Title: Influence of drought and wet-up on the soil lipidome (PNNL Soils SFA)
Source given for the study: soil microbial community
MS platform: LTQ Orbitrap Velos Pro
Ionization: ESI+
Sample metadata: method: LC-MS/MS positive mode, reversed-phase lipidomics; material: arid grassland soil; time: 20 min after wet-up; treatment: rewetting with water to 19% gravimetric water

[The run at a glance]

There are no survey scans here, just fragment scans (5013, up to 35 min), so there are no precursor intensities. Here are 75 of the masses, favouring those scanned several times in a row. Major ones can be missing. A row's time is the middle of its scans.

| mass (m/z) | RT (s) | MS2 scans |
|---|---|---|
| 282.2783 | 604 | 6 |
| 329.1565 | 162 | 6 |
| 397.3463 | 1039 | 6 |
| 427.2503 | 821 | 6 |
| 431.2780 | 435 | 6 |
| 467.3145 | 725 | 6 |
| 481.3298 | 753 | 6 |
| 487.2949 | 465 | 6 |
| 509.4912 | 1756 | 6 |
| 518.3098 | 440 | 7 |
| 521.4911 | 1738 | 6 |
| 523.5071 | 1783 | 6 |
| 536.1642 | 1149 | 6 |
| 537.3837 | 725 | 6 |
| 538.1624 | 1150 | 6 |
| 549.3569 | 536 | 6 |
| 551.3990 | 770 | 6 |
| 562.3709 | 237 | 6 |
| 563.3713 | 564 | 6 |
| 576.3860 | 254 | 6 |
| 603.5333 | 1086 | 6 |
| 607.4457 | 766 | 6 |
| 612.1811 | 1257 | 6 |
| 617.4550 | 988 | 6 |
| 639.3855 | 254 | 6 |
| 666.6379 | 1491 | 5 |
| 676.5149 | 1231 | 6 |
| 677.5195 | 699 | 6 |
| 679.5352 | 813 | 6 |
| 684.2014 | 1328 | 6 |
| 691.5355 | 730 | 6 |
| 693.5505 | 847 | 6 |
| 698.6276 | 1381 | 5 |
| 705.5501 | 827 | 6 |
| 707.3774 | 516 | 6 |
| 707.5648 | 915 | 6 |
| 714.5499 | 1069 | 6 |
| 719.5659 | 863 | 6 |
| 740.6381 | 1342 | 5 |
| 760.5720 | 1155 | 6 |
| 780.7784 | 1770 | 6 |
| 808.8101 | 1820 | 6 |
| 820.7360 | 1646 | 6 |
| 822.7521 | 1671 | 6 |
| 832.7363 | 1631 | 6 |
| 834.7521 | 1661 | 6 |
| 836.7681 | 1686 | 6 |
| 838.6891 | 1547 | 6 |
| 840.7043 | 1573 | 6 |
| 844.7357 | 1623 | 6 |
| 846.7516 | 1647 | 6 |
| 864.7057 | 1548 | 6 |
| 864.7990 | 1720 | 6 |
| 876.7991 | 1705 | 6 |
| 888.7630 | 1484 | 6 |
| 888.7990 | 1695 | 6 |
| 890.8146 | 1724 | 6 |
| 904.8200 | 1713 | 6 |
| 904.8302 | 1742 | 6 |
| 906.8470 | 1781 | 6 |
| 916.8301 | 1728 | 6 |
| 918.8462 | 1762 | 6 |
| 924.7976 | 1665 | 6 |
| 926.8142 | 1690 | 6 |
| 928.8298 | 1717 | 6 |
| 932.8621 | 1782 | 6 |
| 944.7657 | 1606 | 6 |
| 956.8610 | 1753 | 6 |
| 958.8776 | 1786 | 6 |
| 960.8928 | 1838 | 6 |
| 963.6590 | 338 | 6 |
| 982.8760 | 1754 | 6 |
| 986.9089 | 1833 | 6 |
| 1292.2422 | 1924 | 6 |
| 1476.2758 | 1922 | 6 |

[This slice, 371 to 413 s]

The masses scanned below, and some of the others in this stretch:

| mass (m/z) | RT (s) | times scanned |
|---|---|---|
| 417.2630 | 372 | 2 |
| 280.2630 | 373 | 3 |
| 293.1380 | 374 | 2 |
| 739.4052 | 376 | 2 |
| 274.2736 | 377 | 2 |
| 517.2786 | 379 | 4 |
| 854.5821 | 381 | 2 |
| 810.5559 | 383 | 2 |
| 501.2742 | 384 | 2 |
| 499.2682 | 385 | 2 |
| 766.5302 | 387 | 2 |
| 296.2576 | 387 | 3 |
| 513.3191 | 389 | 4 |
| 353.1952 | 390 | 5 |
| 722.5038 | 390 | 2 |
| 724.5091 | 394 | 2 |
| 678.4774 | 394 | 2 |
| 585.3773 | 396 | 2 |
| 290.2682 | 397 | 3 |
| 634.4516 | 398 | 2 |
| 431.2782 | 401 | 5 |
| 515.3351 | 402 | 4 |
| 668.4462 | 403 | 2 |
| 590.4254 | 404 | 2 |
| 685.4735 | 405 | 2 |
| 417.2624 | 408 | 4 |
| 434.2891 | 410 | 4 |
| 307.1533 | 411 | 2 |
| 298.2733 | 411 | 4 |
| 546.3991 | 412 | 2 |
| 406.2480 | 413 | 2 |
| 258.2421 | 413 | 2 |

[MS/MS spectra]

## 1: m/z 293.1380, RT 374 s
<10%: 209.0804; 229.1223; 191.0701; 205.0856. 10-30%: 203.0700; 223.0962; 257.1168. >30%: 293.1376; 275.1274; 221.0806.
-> Composition C16H21O5+; not identified further. Confidence 1.00.
Assigned peaks:
- 191.0701 C11H11O3+
- 203.0700 C12H11O3+ (loss of C4H10O2)
- 209.0804 C11H13O4+ (loss of C5H8O)
- 221.0806 C12H13O4+ (loss of C4H8O)
- 223.0962 C12H15O4+ (loss of C4H6O)
- 229.1223 C15H17O2+ (loss of CH2O2 + H2O)
- 257.1168 C16H17O3+ (loss of 2 H2O)
- 275.1274 C16H19O4+ (loss of H2O)
- 293.1376 precursor

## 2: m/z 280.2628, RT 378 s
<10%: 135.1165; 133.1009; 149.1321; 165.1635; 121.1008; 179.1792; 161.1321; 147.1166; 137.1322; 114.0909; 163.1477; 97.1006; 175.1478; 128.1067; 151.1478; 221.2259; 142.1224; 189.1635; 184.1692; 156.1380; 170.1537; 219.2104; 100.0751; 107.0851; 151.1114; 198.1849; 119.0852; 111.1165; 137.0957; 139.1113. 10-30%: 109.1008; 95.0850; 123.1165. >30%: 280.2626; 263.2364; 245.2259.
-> Composition C18H34NO+; not identified further. Confidence 1.00.
Assigned peaks:
- 95.0850 C7H11+
- 97.1006 C7H13+
- 100.0751 C5H10NO+
- 107.0851 C8H11+
- 109.1008 C8H13+
- 111.1165 C8H15+
- 114.0909 C6H12NO+
- 119.0852 C9H11+
- 121.1008 C9H13+
- 123.1165 C9H15+
- 128.1067 C7H14NO+
- 133.1009 C10H13+
- 135.1165 C10H15+
- 137.1322 C10H17+
- 142.1224 C8H16NO+
- 147.1166 C11H15+
- 149.1321 C11H17+
- 151.1114 C10H15O+
- 151.1478 C11H19+
- 156.1380 C9H18NO+
- 163.1477 C12H19+
- 165.1635 C12H21+
- 170.1537 C10H20NO+
- 179.1792 C13H23+
- 184.1692 C11H22NO+ (loss of C7H12)
- 198.1849 C12H24NO+ (loss of C6H10)
- 219.2104 C16H27+ (loss of C2H7NO)
- 221.2259 C16H29+ (loss of C2H5NO)
- 245.2259 C18H29+ (loss of H2O + NH3)
- 263.2364 C18H31O+ (loss of NH3)
- 280.2626 precursor

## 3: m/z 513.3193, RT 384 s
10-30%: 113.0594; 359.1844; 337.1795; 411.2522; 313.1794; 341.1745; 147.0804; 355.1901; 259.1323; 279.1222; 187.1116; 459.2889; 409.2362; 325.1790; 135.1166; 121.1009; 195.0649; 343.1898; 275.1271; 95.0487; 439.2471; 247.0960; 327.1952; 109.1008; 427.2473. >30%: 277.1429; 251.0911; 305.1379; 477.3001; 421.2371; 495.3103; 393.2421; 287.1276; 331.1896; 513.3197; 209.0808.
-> Composition C31H45O6+; not identified further. Confidence 0.99.
Assigned peaks:
- 95.0487 C6H7O+
- 109.1008 C8H13+
- 113.0594 C6H9O2+
- 121.1009 C9H13+
- 135.1166 C10H15+
- 147.0804 C10H11O+
- 187.1116 C13H15O+
- 195.0649 C10H11O4+
- 209.0808 C11H13O4+
- 247.0960 C14H15O4+
- 251.0911 C13H15O5+
- 259.1323 C16H19O3+
- 275.1271 C16H19O4+
- 277.1429 C16H21O4+
- 279.1222 C15H19O5+
- 287.1276 C17H19O4+
- 305.1379 C17H21O5+
- 313.1794 C20H25O3+
- 325.1790 C21H25O3+
- 327.1952 C21H27O3+
- 331.1896 C20H27O4+
- 337.1795 C22H25O3+
- 341.1745 C21H25O4+
- 343.1898 C21H27O4+
- 355.1901 C22H27O4+
- 359.1844 C21H27O5+
- 393.2421 C26H33O3+
- 409.2362 C26H33O4+
- 411.2522 C26H35O4+
- 427.2473 C26H35O5+ (loss of C5H10O)
- 439.2471 C27H35O5+ (loss of C4H10O)
- 459.2889 C31H39O3+ (loss of 3 H2O)
- 477.3001 C31H41O4+ (loss of 2 H2O)
- 495.3103 C31H43O5+ (loss of H2O)
- 513.3197 precursor

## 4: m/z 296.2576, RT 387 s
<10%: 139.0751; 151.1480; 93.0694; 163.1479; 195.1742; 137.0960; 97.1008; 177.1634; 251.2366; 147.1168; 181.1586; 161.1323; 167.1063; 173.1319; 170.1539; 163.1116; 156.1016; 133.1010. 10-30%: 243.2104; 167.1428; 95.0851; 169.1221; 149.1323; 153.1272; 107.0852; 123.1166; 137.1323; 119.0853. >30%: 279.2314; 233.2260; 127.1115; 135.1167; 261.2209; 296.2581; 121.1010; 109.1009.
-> Composition C18H34NO2+; not identified further. Confidence 0.98.
Assigned peaks:
- 93.0694 C7H9+
- 95.0851 C7H11+
- 97.1008 C7H13+
- 107.0852 C8H11+
- 109.1009 C8H13+
- 119.0853 C9H11+
- 121.1010 C9H13+
- 123.1166 C9H15+
- 127.1115 C8H15O+
- 133.1010 C10H13+
- 135.1167 C10H15+
- 137.0960 C9H13O+
- 137.1323 C10H17+
- 139.0751 C8H11O2+
- 147.1168 C11H15+
- 149.1323 C11H17+
- 151.1480 C11H19+
- 153.1272 C10H17O+
- 156.1016 C8H14NO2+
- 161.1323 C12H17+
- 163.1479 C12H19+
- 167.1063 C10H15O2+
- 167.1428 C11H19O+
- 169.1221 C10H17O2+
- 170.1539 C10H20NO+
- 177.1634 C13H21+
- 181.1586 C12H21O+
- 195.1742 C13H23O+
- 233.2260 C17H29+ (loss of CH5NO2)
- 243.2104 C18H27+ (loss of 2 H2O + NH3)
- 251.2366 C17H31O+ (loss of CH3NO)
- 261.2209 C18H29O+ (loss of H2O + NH3)
- 279.2314 C18H31O2+ (loss of NH3)
- 296.2581 precursor

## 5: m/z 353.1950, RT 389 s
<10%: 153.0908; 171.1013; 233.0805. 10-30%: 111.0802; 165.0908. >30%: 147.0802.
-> Likely formula C19H28O6 ([M+H]+, ion C19H29O6+). Confidence 0.97.
Assigned peaks:
- 111.0802 C7H11O+
- 147.0802 C10H11O+
- 153.0908 C9H13O2+
- 165.0908 C10H13O2+
- 171.1013 C9H15O3+

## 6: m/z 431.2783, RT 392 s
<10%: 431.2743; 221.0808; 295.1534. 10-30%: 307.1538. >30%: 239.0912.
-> Likely formula C26H38O5 ([M+H]+, ion C26H39O5+). Confidence 0.87.
Assigned peaks:
- 221.0808 C12H13O4+
- 239.0912 C12H15O5+
- 307.1538 C17H23O5+
- 431.2743 precursor

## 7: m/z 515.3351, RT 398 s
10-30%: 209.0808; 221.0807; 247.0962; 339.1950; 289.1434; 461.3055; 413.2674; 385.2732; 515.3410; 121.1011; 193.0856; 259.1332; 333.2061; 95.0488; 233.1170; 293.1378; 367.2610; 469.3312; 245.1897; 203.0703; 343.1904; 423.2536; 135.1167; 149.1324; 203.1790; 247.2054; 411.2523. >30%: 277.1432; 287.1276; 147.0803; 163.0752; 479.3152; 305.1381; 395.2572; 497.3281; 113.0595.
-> Composition C31H47O6+; not identified further. Confidence 1.00.
Assigned peaks:
- 95.0488 C6H7O+
- 113.0595 C6H9O2+
- 121.1011 C9H13+
- 135.1167 C10H15+
- 147.0803 C10H11O+
- 149.1324 C11H17+
- 163.0752 C10H11O2+
- 193.0856 C11H13O3+
- 203.0703 C12H11O3+
- 203.1790 C15H23+
- 209.0808 C11H13O4+
- 221.0807 C12H13O4+
- 233.1170 C14H17O3+
- 245.1897 C17H25O+
- 247.0962 C14H15O4+
- 247.2054 C17H27O+
- 259.1332 C16H19O3+
- 277.1432 C16H21O4+
- 287.1276 C17H19O4+
- 289.1434 C17H21O4+
- 293.1378 C16H21O5+
- 305.1381 C17H21O5+
- 333.2061 C20H29O4+
- 339.1950 C22H27O3+
- 343.1904 C21H27O4+
- 367.2610 C25H35O2+
- 385.2732 C25H37O3+
- 395.2572 C26H35O3+
- 411.2523 C26H35O4+
- 413.2674 C26H37O4+
- 461.3055 C31H41O3+ (loss of 3 H2O)
- 469.3312 C30H45O4+ (loss of CH2O2)
- 479.3152 C31H43O4+ (loss of 2 H2O)
- 515.3410 precursor

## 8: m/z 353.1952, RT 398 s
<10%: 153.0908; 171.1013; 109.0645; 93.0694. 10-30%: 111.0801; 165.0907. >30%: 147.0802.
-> Likely formula C19H28O6 ([M+H]+, ion C19H29O6+). Confidence 0.97.
Assigned peaks:
- 111.0801 C7H11O+
- 147.0802 C10H11O+
- 153.0908 C9H13O2+
- 165.0907 C10H13O2+
- 171.1013 C9H15O3+

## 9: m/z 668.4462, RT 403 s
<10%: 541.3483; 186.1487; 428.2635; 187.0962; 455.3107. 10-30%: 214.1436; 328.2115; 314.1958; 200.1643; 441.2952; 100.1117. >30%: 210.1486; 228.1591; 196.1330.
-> Composition C35H62N3O9+; not identified further. Confidence 1.00.
Assigned peaks:
- 100.1117 C6H14N+
- 186.1487 C10H20NO2+
- 196.1330 C11H18NO2+
- 200.1643 C11H22NO2+
- 210.1486 C12H20NO2+
- 214.1436 C11H20NO3+
- 228.1591 C12H22NO3+
- 314.1958 C16H28NO5+
- 328.2115 C17H30NO5+
- 428.2635 C22H38NO7+
- 441.2952 C23H41N2O6+
- 541.3483 C28H49N2O8+

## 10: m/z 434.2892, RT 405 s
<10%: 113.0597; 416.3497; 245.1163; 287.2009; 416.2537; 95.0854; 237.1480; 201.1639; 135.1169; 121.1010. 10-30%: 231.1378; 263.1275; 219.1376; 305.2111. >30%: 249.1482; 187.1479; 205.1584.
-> Ion formula probably C25H40NO5+. Confidence 0.72.
Assigned peaks:
- 95.0854 C7H11+
- 113.0597 C6H9O2+
- 187.1479 C14H19+
- 205.1584 C14H21O+
- 219.1376 C14H19O2+
- 231.1378 C15H19O2+
- 237.1480 C14H21O3+
- 245.1163 C15H17O3+
- 249.1482 C15H21O3+
- 263.1275 C15H19O4+
- 287.2009 C19H27O2+
- 305.2111 C19H29O3+

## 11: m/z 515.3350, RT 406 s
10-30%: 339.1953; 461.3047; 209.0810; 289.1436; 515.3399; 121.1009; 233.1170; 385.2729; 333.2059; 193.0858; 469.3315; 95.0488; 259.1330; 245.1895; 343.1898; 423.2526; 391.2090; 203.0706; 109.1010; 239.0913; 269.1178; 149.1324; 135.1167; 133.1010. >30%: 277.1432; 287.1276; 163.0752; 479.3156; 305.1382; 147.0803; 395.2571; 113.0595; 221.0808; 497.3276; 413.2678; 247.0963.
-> Composition C31H47O6+; not identified further. Confidence 1.00.
Assigned peaks:
- 95.0488 C6H7O+
- 109.1010 C8H13+
- 113.0595 C6H9O2+
- 121.1009 C9H13+
- 133.1010 C10H13+
- 135.1167 C10H15+
- 147.0803 C10H11O+
- 149.1324 C11H17+
- 163.0752 C10H11O2+
- 193.0858 C11H13O3+
- 203.0706 C12H11O3+
- 209.0810 C11H13O4+
- 221.0808 C12H13O4+
- 233.1170 C14H17O3+
- 239.0913 C12H15O5+
- 245.1895 C17H25O+
- 247.0963 C14H15O4+
- 259.1330 C16H19O3+
- 277.1432 C16H21O4+
- 287.1276 C17H19O4+
- 289.1436 C17H21O4+
- 305.1382 C17H21O5+
- 333.2059 C20H29O4+
- 339.1953 C22H27O3+
- 343.1898 C21H27O4+
- 385.2729 C25H37O3+
- 391.2090 C22H31O6+
- 395.2571 C26H35O3+
- 413.2678 C26H37O4+
- 461.3047 C31H41O3+ (loss of 3 H2O)
- 469.3315 C30H45O4+ (loss of CH2O2)
- 479.3156 C31H43O4+ (loss of 2 H2O)
- 515.3399 precursor

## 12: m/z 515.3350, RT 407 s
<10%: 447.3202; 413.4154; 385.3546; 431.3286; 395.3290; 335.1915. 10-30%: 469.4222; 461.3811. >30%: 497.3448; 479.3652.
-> Composition C31H47O6+; not identified further. A better scan would help confirm this. Much of the strong signal is not assigned to this ion.

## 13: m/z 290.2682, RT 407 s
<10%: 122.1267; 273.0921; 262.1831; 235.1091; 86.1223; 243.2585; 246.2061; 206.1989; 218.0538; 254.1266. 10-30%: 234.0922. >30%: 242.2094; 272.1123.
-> Ion formula probably C16H36NO3+.

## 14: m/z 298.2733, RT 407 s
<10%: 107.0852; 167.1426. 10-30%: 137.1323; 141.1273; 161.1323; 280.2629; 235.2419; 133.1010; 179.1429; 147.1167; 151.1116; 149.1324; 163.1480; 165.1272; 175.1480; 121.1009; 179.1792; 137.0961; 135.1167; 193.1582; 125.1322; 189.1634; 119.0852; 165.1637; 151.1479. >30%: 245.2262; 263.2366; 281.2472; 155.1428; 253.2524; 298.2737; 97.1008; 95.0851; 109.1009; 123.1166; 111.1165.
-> Composition C18H36NO2+; not identified further. Confidence 1.00.
Assigned peaks:
- 95.0851 C7H11+
- 97.1008 C7H13+
- 107.0852 C8H11+
- 109.1009 C8H13+
- 111.1165 C8H15+
- 119.0852 C9H11+
- 121.1009 C9H13+
- 123.1166 C9H15+
- 125.1322 C9H17+
- 133.1010 C10H13+
- 135.1167 C10H15+
- 137.0961 C9H13O+
- 137.1323 C10H17+
- 141.1273 C9H17O+
- 147.1167 C11H15+
- 149.1324 C11H17+
- 151.1116 C10H15O+
- 151.1479 C11H19+
- 155.1428 C10H19O+
- 161.1323 C12H17+
- 163.1480 C12H19+
- 165.1637 C12H21+
- 167.1426 C11H19O+
- 179.1792 C13H23+
- 235.2419 C17H31+ (loss of CH5NO2)
- 245.2262 C18H29+ (loss of 2 H2O + NH3)
- 253.2524 C17H33O+ (loss of CH3NO)
- 263.2366 C18H31O+ (loss of H2O + NH3)
- 280.2629 C18H34NO+ (loss of H2O)
- 281.2472 C18H33O2+ (loss of NH3)
- 298.2737 precursor

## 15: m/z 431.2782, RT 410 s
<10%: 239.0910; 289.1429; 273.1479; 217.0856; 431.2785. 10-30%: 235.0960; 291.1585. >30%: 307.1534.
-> Likely formula C26H38O5 ([M+H]+, ion C26H39O5+). Confidence 0.96.
Structure candidates for C26H38O5 [M+H]+, most likely first:
- Lupulone C, CC(C)=CCC1(CC=C(C)C)C(=O)C(C(=O)CC(C)C)=C2OC(C(C)(C)O)CC2=C1O (0.19)
- CC(C)=CCC1=C2OC(C(C)(C)O)CC2(CC=C(C)C)C(=O)C(C(=O)CC(C)C)=C1O (0.06)
- CCC(C)C(=O)C1=C(O)C(CC=C(C)C)=C2OC(C(C)(C)O)CC2(CC=C(C)C)C1=O (in silico) (0.04)
- CCC(C)C(=O)C1=C2OC(C(C)(C)O)CC2=C(O)C(CC=C(C)C)(CC=C(C)C)C1=O (0.03)
- other (0.68)
Assigned peaks:
- 217.0856 C13H13O3+
- 235.0960 C13H15O4+
- 239.0910 C12H15O5+
- 273.1479 C17H21O3+
- 289.1429 C17H21O4+
- 291.1585 C17H23O4+
- 307.1534 C17H23O5+
- 431.2785 precursor

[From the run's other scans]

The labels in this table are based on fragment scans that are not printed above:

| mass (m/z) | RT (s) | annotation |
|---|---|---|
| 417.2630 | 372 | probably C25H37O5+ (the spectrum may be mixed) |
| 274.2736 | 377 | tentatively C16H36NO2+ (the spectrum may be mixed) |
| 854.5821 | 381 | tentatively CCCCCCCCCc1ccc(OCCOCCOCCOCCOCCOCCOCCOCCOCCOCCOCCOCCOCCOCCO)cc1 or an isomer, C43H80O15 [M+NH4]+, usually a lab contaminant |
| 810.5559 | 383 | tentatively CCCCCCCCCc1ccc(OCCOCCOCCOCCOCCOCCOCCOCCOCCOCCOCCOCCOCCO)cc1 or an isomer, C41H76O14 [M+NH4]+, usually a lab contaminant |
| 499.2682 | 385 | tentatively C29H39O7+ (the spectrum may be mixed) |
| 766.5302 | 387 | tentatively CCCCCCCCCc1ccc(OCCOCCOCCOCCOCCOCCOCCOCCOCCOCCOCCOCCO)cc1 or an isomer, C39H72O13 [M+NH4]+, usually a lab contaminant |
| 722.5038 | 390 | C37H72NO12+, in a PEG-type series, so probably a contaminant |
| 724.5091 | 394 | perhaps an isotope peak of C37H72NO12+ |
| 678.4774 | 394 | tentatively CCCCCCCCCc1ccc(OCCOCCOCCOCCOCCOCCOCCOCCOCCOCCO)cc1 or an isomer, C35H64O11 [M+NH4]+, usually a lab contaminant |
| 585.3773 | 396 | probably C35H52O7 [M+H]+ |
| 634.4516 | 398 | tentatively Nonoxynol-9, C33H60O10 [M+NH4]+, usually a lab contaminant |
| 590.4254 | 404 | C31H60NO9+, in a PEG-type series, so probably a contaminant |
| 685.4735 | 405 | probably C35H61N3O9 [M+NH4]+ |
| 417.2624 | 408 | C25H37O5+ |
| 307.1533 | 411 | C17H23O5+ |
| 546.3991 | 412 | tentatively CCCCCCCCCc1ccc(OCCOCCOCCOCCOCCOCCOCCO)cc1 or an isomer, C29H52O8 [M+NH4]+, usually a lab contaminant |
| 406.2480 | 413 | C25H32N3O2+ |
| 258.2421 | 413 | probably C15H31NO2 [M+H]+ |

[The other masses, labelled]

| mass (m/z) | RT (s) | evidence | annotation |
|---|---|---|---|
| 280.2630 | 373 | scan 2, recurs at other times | C18H34NO+ (perhaps background, or a peak's tail) |
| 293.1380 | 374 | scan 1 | C16H21O5+ |
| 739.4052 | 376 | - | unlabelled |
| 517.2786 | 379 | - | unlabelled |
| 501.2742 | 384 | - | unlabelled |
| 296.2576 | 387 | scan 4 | C18H34NO2+ |
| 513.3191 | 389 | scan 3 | C31H45O6+ |
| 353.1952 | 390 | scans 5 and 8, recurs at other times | probably C19H28O6 [M+H]+ (perhaps background, or a peak's tail) |
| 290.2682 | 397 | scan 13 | tentatively C16H36NO3+ |
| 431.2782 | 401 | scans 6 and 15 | probably C26H38O5 [M+H]+ |
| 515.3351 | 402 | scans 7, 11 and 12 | C31H47O6+ |
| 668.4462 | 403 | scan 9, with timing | probably [M+H]+ of the molecule that gives 685.4735 (C35H61N3O9) |
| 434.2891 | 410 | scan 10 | tentatively C25H40NO5+ |
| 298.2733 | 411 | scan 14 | C18H36NO2+ |

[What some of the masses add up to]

- At 405 s, 2 masses probably come from one molecule, C35H61N3O9: 685.4735 [M+NH4]+ and 668.4462 [M+H]+.